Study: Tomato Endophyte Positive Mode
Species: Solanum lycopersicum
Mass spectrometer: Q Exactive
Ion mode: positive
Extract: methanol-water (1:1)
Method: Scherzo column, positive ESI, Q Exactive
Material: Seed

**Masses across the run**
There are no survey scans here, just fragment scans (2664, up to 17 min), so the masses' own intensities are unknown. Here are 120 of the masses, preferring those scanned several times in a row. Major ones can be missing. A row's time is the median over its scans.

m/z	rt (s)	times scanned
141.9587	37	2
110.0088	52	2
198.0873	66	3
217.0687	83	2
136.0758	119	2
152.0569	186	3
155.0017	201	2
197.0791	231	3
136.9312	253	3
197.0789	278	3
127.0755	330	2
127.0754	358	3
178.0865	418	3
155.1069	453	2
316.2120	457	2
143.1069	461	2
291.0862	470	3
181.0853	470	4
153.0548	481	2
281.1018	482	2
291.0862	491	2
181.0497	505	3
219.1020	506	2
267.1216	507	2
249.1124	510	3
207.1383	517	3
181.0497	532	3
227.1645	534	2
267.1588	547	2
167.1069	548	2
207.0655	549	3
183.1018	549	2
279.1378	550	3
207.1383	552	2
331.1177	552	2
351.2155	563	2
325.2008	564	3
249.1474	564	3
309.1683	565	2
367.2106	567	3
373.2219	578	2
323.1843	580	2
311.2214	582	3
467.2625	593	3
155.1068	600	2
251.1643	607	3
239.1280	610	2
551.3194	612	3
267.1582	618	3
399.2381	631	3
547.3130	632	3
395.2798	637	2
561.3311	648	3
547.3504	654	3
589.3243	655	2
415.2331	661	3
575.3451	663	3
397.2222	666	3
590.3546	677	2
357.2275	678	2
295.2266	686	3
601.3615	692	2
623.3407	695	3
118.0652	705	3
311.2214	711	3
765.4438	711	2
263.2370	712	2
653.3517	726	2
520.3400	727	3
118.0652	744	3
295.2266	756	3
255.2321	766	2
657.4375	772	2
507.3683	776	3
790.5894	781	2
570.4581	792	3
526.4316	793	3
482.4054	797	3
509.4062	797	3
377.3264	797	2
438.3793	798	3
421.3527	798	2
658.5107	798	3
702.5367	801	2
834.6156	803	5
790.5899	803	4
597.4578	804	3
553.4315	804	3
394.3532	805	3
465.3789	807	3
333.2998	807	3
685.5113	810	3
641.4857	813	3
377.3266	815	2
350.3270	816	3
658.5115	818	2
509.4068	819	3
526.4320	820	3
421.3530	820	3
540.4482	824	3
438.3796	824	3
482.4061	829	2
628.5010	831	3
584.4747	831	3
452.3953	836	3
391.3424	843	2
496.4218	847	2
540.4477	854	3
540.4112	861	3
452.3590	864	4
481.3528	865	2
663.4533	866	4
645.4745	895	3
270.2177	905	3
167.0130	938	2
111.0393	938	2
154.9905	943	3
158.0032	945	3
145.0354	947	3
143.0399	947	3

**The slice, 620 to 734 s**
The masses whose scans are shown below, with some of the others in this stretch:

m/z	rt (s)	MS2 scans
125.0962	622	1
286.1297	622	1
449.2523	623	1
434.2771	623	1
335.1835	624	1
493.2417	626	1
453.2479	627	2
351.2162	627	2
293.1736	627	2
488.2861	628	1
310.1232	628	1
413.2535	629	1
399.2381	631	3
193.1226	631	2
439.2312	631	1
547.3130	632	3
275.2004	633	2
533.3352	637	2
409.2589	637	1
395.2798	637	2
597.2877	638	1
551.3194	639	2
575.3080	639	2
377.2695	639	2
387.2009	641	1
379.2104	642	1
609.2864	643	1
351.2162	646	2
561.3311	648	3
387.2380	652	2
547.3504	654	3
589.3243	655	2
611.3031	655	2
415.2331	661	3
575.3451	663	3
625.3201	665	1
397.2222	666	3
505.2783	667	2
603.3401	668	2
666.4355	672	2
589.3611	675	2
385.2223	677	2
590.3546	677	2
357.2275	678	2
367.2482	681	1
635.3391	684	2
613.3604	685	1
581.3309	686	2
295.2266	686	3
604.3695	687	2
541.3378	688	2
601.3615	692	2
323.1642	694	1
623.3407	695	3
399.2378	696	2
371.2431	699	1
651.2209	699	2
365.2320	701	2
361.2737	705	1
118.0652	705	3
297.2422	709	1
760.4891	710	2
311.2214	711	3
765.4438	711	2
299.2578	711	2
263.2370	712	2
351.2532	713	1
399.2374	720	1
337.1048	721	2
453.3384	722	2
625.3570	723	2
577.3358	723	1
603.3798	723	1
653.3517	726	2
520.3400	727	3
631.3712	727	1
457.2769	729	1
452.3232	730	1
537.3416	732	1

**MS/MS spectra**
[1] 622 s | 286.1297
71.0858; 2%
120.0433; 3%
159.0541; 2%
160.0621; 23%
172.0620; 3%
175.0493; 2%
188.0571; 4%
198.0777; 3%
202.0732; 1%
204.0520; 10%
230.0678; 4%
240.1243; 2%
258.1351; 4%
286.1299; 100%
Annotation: Neutral losses: CO to 258.1351, CH2O2 to 240.1243, C4H8 to 230.0678. Candidate ion formulas, none certain: C14H16N5O2+, score 0.72. The first would be C14H15N5O2 as [M+H]+. Under C14H16N5O2+: assigned product ions: 258.1351 C13H16N5O+, 230.0678 C10H8N5O2+, 204.0520 C8H6N5O2+, 160.0621 C7H6N5+.

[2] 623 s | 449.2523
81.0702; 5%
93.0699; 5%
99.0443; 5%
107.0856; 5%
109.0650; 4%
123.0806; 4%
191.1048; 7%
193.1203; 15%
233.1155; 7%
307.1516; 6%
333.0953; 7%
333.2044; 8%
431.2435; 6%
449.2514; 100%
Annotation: By mass alone: 123.0806 C8H11O+, 107.0856 C8H11+, 99.0443 C5H7O2+, 93.0699 C7H9+, 81.0702 C6H9+. Candidate ion formulas, none certain: C23H38NaO7+, score 0.36.

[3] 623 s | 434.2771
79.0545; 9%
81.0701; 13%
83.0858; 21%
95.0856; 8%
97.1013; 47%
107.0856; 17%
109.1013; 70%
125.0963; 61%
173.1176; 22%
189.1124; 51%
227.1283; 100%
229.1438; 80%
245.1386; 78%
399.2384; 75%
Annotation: Assigned product ions: 399.2384 C21H35O7+, 245.1386 C12H21O5+, 229.1438 C12H21O4+, 227.1283 C12H19O4+. Ion C21H40NO8+, likely [M+NH4]+ of C21H36O8; structure open.

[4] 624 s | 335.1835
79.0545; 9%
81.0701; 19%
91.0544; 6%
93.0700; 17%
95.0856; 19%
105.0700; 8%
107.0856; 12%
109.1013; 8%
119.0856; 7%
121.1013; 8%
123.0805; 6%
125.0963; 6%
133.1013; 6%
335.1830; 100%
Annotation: Assigned ions: 95.0856 C7H11+, 81.0701 C6H9+. Best ion formula, uncertain: C17H28NaO5+.

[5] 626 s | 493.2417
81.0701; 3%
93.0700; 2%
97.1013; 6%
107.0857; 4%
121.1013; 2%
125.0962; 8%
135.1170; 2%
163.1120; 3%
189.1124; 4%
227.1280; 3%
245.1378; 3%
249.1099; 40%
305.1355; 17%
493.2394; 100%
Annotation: Assigned ions: 305.1355 C15H22NaO5+, 249.1099 C12H18NaO4+, 189.1124 C9H17O4+, 125.0962 C8H13O+, 107.0857 C8H11+, 97.1013 C7H13+. Ion C24H38NaO9+, likely [M+Na]+ of C24H38O9; structure open.

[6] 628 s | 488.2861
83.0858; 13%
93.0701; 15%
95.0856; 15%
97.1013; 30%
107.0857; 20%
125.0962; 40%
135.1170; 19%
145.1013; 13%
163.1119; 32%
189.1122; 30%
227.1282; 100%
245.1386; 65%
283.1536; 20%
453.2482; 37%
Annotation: Comes out with scan 5, and the two masses fit one molecule, C24H38O9, as [M+Na]+ there and [M+NH4]+ here. So this ion is probably C24H42NO9+.

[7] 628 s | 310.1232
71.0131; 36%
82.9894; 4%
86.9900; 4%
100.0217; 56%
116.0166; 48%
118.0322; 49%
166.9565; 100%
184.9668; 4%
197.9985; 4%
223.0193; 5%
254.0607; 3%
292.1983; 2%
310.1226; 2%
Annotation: Best ion formula, uncertain: C12H25NO4PS+.
Structure candidates for C12H24NO4PS [M+H]+, most likely first: CCCCOP(=O)(OCCCC)SC=CC(=O)NC (in silico) (0.13); other (0.87)

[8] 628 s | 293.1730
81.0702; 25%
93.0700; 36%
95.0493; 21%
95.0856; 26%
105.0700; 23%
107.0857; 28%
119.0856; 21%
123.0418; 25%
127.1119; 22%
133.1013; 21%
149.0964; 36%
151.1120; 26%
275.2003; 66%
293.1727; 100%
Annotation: Best ion formula, uncertain: C15H26NaO4+. This spectrum alone may not be enough to confirm it.

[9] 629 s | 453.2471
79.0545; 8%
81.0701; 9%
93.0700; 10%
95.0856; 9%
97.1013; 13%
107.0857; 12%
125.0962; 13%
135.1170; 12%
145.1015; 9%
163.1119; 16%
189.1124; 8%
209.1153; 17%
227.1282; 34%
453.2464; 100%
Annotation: Elutes with scan 5, and the two masses fit one molecule, C24H38O9, as [M+Na]+ there and [M+H-H2O]+ here. From this scan alone: Possibly a dimer of the ion at 227.1282. By mass alone: 163.1119 C11H15O+, 135.1170 C10H15+, 125.0962 C8H13O+, 107.0857 C8H11+, 97.1013 C7H13+. Candidate ion formulas, none certain: C22H38NaO8+, score 0.12.

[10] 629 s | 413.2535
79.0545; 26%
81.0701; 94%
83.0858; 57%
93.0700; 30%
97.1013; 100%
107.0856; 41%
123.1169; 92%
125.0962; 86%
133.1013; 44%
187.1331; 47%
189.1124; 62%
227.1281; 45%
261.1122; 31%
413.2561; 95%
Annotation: Fragments: 97.1013 C7H13+, 81.0701 C6H9+. Best ion formula, uncertain: C22H37O7+.

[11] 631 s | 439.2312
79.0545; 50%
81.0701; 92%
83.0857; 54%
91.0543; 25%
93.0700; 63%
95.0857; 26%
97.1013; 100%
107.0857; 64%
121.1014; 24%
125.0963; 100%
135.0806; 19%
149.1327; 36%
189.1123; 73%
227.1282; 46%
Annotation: By mass alone: 125.0963 C8H13O+, 107.0857 C8H11+, 97.1013 C7H13+, 93.0700 C7H9+, 81.0701 C6H9+. Candidate ion formulas, none certain: C23H35O8+, score 0.24.

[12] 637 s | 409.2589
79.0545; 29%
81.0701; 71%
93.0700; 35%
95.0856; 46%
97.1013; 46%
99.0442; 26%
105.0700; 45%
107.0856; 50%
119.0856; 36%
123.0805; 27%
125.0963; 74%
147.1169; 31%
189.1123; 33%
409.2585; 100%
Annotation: Best ion formula, uncertain: C23H37O6+. This spectrum alone may not be enough to confirm it.

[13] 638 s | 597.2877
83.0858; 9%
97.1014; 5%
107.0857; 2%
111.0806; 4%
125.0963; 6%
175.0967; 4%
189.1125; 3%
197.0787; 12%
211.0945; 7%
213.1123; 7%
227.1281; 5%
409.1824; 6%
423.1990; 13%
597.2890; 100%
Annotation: Fragment formulas: 423.1990 C20H32NaO8+, 197.0787 C8H14NaO4+. Best ion formula, uncertain: C28H46NaO12+.

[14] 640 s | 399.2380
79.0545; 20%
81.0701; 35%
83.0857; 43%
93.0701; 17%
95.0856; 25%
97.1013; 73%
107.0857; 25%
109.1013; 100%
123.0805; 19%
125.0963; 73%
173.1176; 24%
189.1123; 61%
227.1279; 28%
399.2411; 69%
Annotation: Candidate ion formulas, none certain: C21H35O7+, score 0.89. Under C21H35O7+: fragment formulas: 189.1123 C9H17O4+, 125.0963 C8H13O+, 109.1013 C8H13+, 97.1013 C7H13+, 83.0857 C6H11+, 81.0701 C6H9+.

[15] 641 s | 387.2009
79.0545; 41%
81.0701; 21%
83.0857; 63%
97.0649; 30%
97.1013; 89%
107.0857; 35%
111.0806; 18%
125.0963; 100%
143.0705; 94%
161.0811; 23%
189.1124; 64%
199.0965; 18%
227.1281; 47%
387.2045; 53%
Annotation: Candidate ion formulas, none certain: C19H31O8+, score 0.76. Under C19H31O8+: fragments: 189.1124 C9H17O4+, 143.0705 C7H11O3+, 125.0963 C8H13O+, 97.1013 C7H13+.

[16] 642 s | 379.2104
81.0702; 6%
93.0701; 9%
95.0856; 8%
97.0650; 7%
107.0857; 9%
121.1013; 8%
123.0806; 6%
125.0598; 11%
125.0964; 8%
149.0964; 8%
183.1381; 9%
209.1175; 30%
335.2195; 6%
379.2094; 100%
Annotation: Best ion formula, uncertain: C19H32NaO6+. This ion alone may not settle the call.

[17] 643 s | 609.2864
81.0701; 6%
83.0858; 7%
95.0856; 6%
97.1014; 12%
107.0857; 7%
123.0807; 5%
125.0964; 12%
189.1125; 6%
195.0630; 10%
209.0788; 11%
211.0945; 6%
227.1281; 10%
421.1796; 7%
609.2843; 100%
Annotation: By mass alone: 125.0964 C8H13O+, 107.0857 C8H11+, 97.1014 C7H13+, 83.0858 C6H11+, 81.0701 C6H9+.

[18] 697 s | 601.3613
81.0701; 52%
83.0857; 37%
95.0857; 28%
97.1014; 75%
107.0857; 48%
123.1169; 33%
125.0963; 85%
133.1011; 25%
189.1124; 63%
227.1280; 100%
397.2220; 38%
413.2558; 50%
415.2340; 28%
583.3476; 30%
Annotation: By mass alone: 125.0963 C8H13O+, 107.0857 C8H11+, 97.1014 C7H13+, 83.0857 C6H11+, 81.0701 C6H9+. Candidate ion formulas, none certain: C30H54N2O8P+, score 0.12.

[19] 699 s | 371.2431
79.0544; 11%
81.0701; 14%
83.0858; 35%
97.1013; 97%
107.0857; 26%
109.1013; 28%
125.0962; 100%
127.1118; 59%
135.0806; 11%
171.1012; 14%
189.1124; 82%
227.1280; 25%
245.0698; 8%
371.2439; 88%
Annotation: Assigned product ions: 189.1124 C9H17O4+, 127.1118 C8H15O+, 125.0962 C8H13O+, 109.1013 C8H13+, 97.1013 C7H13+, 83.0858 C6H11+. Best ion formula, uncertain: C20H35O6+.

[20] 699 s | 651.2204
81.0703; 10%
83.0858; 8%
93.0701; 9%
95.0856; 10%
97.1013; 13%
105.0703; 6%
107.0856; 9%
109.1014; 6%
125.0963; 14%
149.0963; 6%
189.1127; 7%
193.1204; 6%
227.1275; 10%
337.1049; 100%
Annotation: Assigned ions: 337.1049 C18H18NaO5+, 227.1275 C12H19O4+, 125.0963 C8H13O+, 97.1013 C7H13+, 95.0856 C7H11+, 81.0703 C6H9+. Best ion formula, uncertain: C36H36NaO10+.

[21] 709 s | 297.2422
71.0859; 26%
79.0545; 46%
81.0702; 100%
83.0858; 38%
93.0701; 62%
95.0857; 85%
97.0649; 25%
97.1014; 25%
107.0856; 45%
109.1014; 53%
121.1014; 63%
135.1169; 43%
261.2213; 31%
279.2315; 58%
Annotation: Neutral losses: H2O to 279.2315, 2 H2O to 261.2213. Assigned product ions: 279.2315 C18H31O2+, 121.1014 C9H13+, 109.1014 C8H13+, 95.0857 C7H11+, 93.0701 C7H9+, 81.0702 C6H9+. Tentatively the lipid FA 18:2;O (C18H32O3, [M+H]+).

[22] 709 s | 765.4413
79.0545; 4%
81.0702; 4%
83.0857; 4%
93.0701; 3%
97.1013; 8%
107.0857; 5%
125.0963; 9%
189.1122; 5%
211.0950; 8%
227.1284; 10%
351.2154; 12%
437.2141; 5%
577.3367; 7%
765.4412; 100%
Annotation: Fragment formulas: 351.2154 C18H32NaO5+, 227.1284 C12H19O4+, 211.0950 C9H16NaO4+, 125.0963 C8H13O+. Ion C39H66NaO13+, likely [M+Na]+ of C39H66O13; structure open.

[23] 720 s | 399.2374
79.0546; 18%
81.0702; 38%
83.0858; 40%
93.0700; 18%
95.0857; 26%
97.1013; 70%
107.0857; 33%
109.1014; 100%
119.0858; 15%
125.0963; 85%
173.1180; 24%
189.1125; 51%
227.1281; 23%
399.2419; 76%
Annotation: Candidate ion formulas, none certain: C21H35O7+, score 0.78. Under C21H35O7+: assigned ions: 189.1125 C9H17O4+, 125.0963 C8H13O+, 109.1014 C8H13+, 97.1013 C7H13+. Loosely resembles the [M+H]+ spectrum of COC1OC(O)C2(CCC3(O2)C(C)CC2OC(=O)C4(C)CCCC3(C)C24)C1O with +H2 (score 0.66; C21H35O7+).

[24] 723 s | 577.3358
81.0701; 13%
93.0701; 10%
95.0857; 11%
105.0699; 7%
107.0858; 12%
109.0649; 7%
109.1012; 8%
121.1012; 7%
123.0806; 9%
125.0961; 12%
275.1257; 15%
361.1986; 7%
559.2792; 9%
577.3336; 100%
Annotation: By mass alone: 125.0961 C8H13O+, 107.0858 C8H11+, 95.0857 C7H11+, 93.0701 C7H9+, 81.0701 C6H9+. Candidate ion formulas, none certain: C30H50NaO9+, score 0.24.

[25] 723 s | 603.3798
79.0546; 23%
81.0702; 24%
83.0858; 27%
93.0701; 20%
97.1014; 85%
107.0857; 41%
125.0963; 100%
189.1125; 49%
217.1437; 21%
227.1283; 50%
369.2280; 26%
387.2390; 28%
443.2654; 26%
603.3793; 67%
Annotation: By mass alone: 125.0963 C8H13O+, 107.0857 C8H11+, 97.1014 C7H13+, 83.0858 C6H11+, 81.0702 C6H9+.

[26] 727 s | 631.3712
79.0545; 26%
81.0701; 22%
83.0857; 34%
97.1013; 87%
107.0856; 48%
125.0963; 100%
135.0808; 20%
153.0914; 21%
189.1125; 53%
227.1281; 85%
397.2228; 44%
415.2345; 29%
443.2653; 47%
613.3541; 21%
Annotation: Fragments: 227.1281 C12H19O4+, 125.0963 C8H13O+, 97.1013 C7H13+. Ion C32H55O12+, likely [M+H]+ of C32H54O12; structure open.

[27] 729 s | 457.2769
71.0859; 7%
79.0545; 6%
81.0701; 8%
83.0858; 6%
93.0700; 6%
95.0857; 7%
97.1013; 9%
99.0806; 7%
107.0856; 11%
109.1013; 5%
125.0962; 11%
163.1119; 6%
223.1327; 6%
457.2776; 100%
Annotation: Tentatively Bis[2-(2-butoxyethoxy)ethyl] hexandioate, CCCCOCCOCCOC(=O)CCCCC(=O)OCCOCCOCCCC (C22H42O8, [M+Na]+). This ion alone may not settle the call.

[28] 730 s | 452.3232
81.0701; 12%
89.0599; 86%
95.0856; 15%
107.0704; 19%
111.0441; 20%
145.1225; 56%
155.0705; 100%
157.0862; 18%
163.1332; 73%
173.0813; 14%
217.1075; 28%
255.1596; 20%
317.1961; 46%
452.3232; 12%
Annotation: Elutes with scan 27, and together they fit one molecule, C22H42O8, as [M+Na]+ there and [M+NH4]+ here. Fragment formulas: 155.0705 C8H11O3+, 89.0599 C4H9O2+. Tentatively Bis[2-(2-butoxyethoxy)ethyl] hexandioate, CCCCOCCOCCOC(=O)CCCCC(=O)OCCOCCOCCCC (C22H42O8, [M+NH4]+).
Structure candidates for C22H42O8 [M+NH4]+, most likely first: Bis[2-(2-butoxyethoxy)ethyl] hexandioate, CCCCOCCOCCOC(=O)CCCCC(=O)OCCOCCOCCCC (0.69); bis[2-(2-butoxyethoxy)ethyl] 2-propylpropanedioate, CCCCOCCOCCOC(=O)C(CCC)C(=O)OCCOCCOCCCC (0.03); other (0.28)

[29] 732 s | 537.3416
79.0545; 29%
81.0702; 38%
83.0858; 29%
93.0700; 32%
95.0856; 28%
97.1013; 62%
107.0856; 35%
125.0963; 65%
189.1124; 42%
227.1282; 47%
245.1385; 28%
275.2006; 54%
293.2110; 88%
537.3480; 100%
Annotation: Candidate ion formulas, none certain: C30H49O8+, score 0.86. The first would be C30H48O8 as [M+H]+. Under C30H49O8+: fragment formulas: 293.2110 C18H29O3+, 275.2006 C18H27O2+, 125.0963 C8H13O+, 97.1013 C7H13+.

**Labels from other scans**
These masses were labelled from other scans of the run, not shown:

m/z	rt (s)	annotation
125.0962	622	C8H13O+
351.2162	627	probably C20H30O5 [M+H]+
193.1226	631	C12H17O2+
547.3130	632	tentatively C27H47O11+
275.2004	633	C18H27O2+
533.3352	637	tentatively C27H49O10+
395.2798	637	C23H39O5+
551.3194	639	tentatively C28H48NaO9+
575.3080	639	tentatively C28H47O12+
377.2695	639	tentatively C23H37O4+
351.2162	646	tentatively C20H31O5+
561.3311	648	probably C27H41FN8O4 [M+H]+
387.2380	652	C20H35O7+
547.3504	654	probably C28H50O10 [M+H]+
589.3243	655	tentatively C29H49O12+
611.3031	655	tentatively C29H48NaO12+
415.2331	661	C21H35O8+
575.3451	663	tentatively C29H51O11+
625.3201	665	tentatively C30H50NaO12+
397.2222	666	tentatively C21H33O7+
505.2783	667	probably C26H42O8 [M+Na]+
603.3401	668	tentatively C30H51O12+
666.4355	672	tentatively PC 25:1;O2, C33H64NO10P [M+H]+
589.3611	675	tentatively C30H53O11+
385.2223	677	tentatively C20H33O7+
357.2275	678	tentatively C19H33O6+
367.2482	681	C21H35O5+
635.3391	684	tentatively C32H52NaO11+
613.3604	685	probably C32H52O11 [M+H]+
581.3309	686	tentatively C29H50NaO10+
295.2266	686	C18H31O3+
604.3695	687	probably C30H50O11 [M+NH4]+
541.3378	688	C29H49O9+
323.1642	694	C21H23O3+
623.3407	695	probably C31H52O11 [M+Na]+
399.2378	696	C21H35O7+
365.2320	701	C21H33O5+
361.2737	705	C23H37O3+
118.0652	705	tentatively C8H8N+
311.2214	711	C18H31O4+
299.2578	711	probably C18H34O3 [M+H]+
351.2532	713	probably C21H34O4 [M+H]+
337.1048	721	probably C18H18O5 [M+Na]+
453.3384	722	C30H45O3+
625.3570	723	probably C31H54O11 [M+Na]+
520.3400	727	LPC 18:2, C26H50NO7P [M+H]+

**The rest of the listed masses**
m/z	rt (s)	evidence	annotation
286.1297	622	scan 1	unknown
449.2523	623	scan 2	unknown
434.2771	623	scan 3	probably C21H36O8 [M+NH4]+
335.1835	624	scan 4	tentatively C17H28NaO5+
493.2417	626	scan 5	probably C24H38O9 [M+Na]+
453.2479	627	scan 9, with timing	probably [M+H-H2O]+ of the molecule that gives 493.2417 (C24H38O9)
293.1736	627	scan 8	tentatively C15H26NaO4+
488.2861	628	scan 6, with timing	probably [M+NH4]+ of the molecule that gives 493.2417 (C24H38O9)
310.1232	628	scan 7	tentatively C12H25NO4PS+
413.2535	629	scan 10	tentatively C22H37O7+
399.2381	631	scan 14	unknown
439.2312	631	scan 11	unknown
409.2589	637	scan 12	tentatively C23H37O6+
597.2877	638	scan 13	tentatively C28H46NaO12+
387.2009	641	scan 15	unknown
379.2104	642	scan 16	tentatively C19H32NaO6+
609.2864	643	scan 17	unknown
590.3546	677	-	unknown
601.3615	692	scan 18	unknown
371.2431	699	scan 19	tentatively C20H35O6+
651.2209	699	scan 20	tentatively C36H36NaO10+
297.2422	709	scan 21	tentatively FA 18:2;O, C18H32O3 [M+H]+
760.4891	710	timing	probably [M+NH4]+ of the molecule that gives 765.4438 (C39H66O13)
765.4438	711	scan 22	probably C39H66O13 [M+Na]+
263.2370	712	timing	probably [M+H-2H2O]+ of the molecule that gives 299.2578 (C18H34O3)
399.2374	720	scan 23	unknown
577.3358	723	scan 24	unknown
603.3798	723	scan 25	unknown
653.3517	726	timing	probably [M+Na]+ of the molecule that gives 631.3712 (C32H54O12)
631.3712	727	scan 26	probably C32H54O12 [M+H]+
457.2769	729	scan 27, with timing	probably [M+Na]+ of the molecule that gives 452.3232 (tentatively Bis[2-(2-butoxyethoxy)ethyl] hexandioate), usually a lab contaminant
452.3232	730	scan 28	tentatively Bis[2-(2-butoxyethoxy)ethyl] hexandioate, C22H42O8 [M+NH4]+, usually a lab contaminant
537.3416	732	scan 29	unknown

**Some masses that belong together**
- At 626 s, 3 masses probably come from one molecule, C24H38O9: 493.2417 [M+Na]+, 488.2861 [M+NH4]+ and 453.2479 [M+H-H2O]+.
- At 711 s, 2 masses probably come from one molecule, C39H66O13: 765.4438 [M+Na]+ and 760.4891 [M+NH4]+.
- At 711 s, 2 masses probably come from one molecule, C18H34O3: 299.2578 [M+H]+ and 263.2370 [M+H-2H2O]+.
- At 727 s, 2 masses probably come from one molecule, C32H54O12: 631.3712 [M+H]+ and 653.3517 [M+Na]+.
- At 730 s, 2 masses probably come from one molecule, tentatively Bis[2-(2-butoxyethoxy)ethyl] hexandioate (C22H42O8), usually a lab contaminant: 452.3232 [M+NH4]+ and 457.2769 [M+Na]+.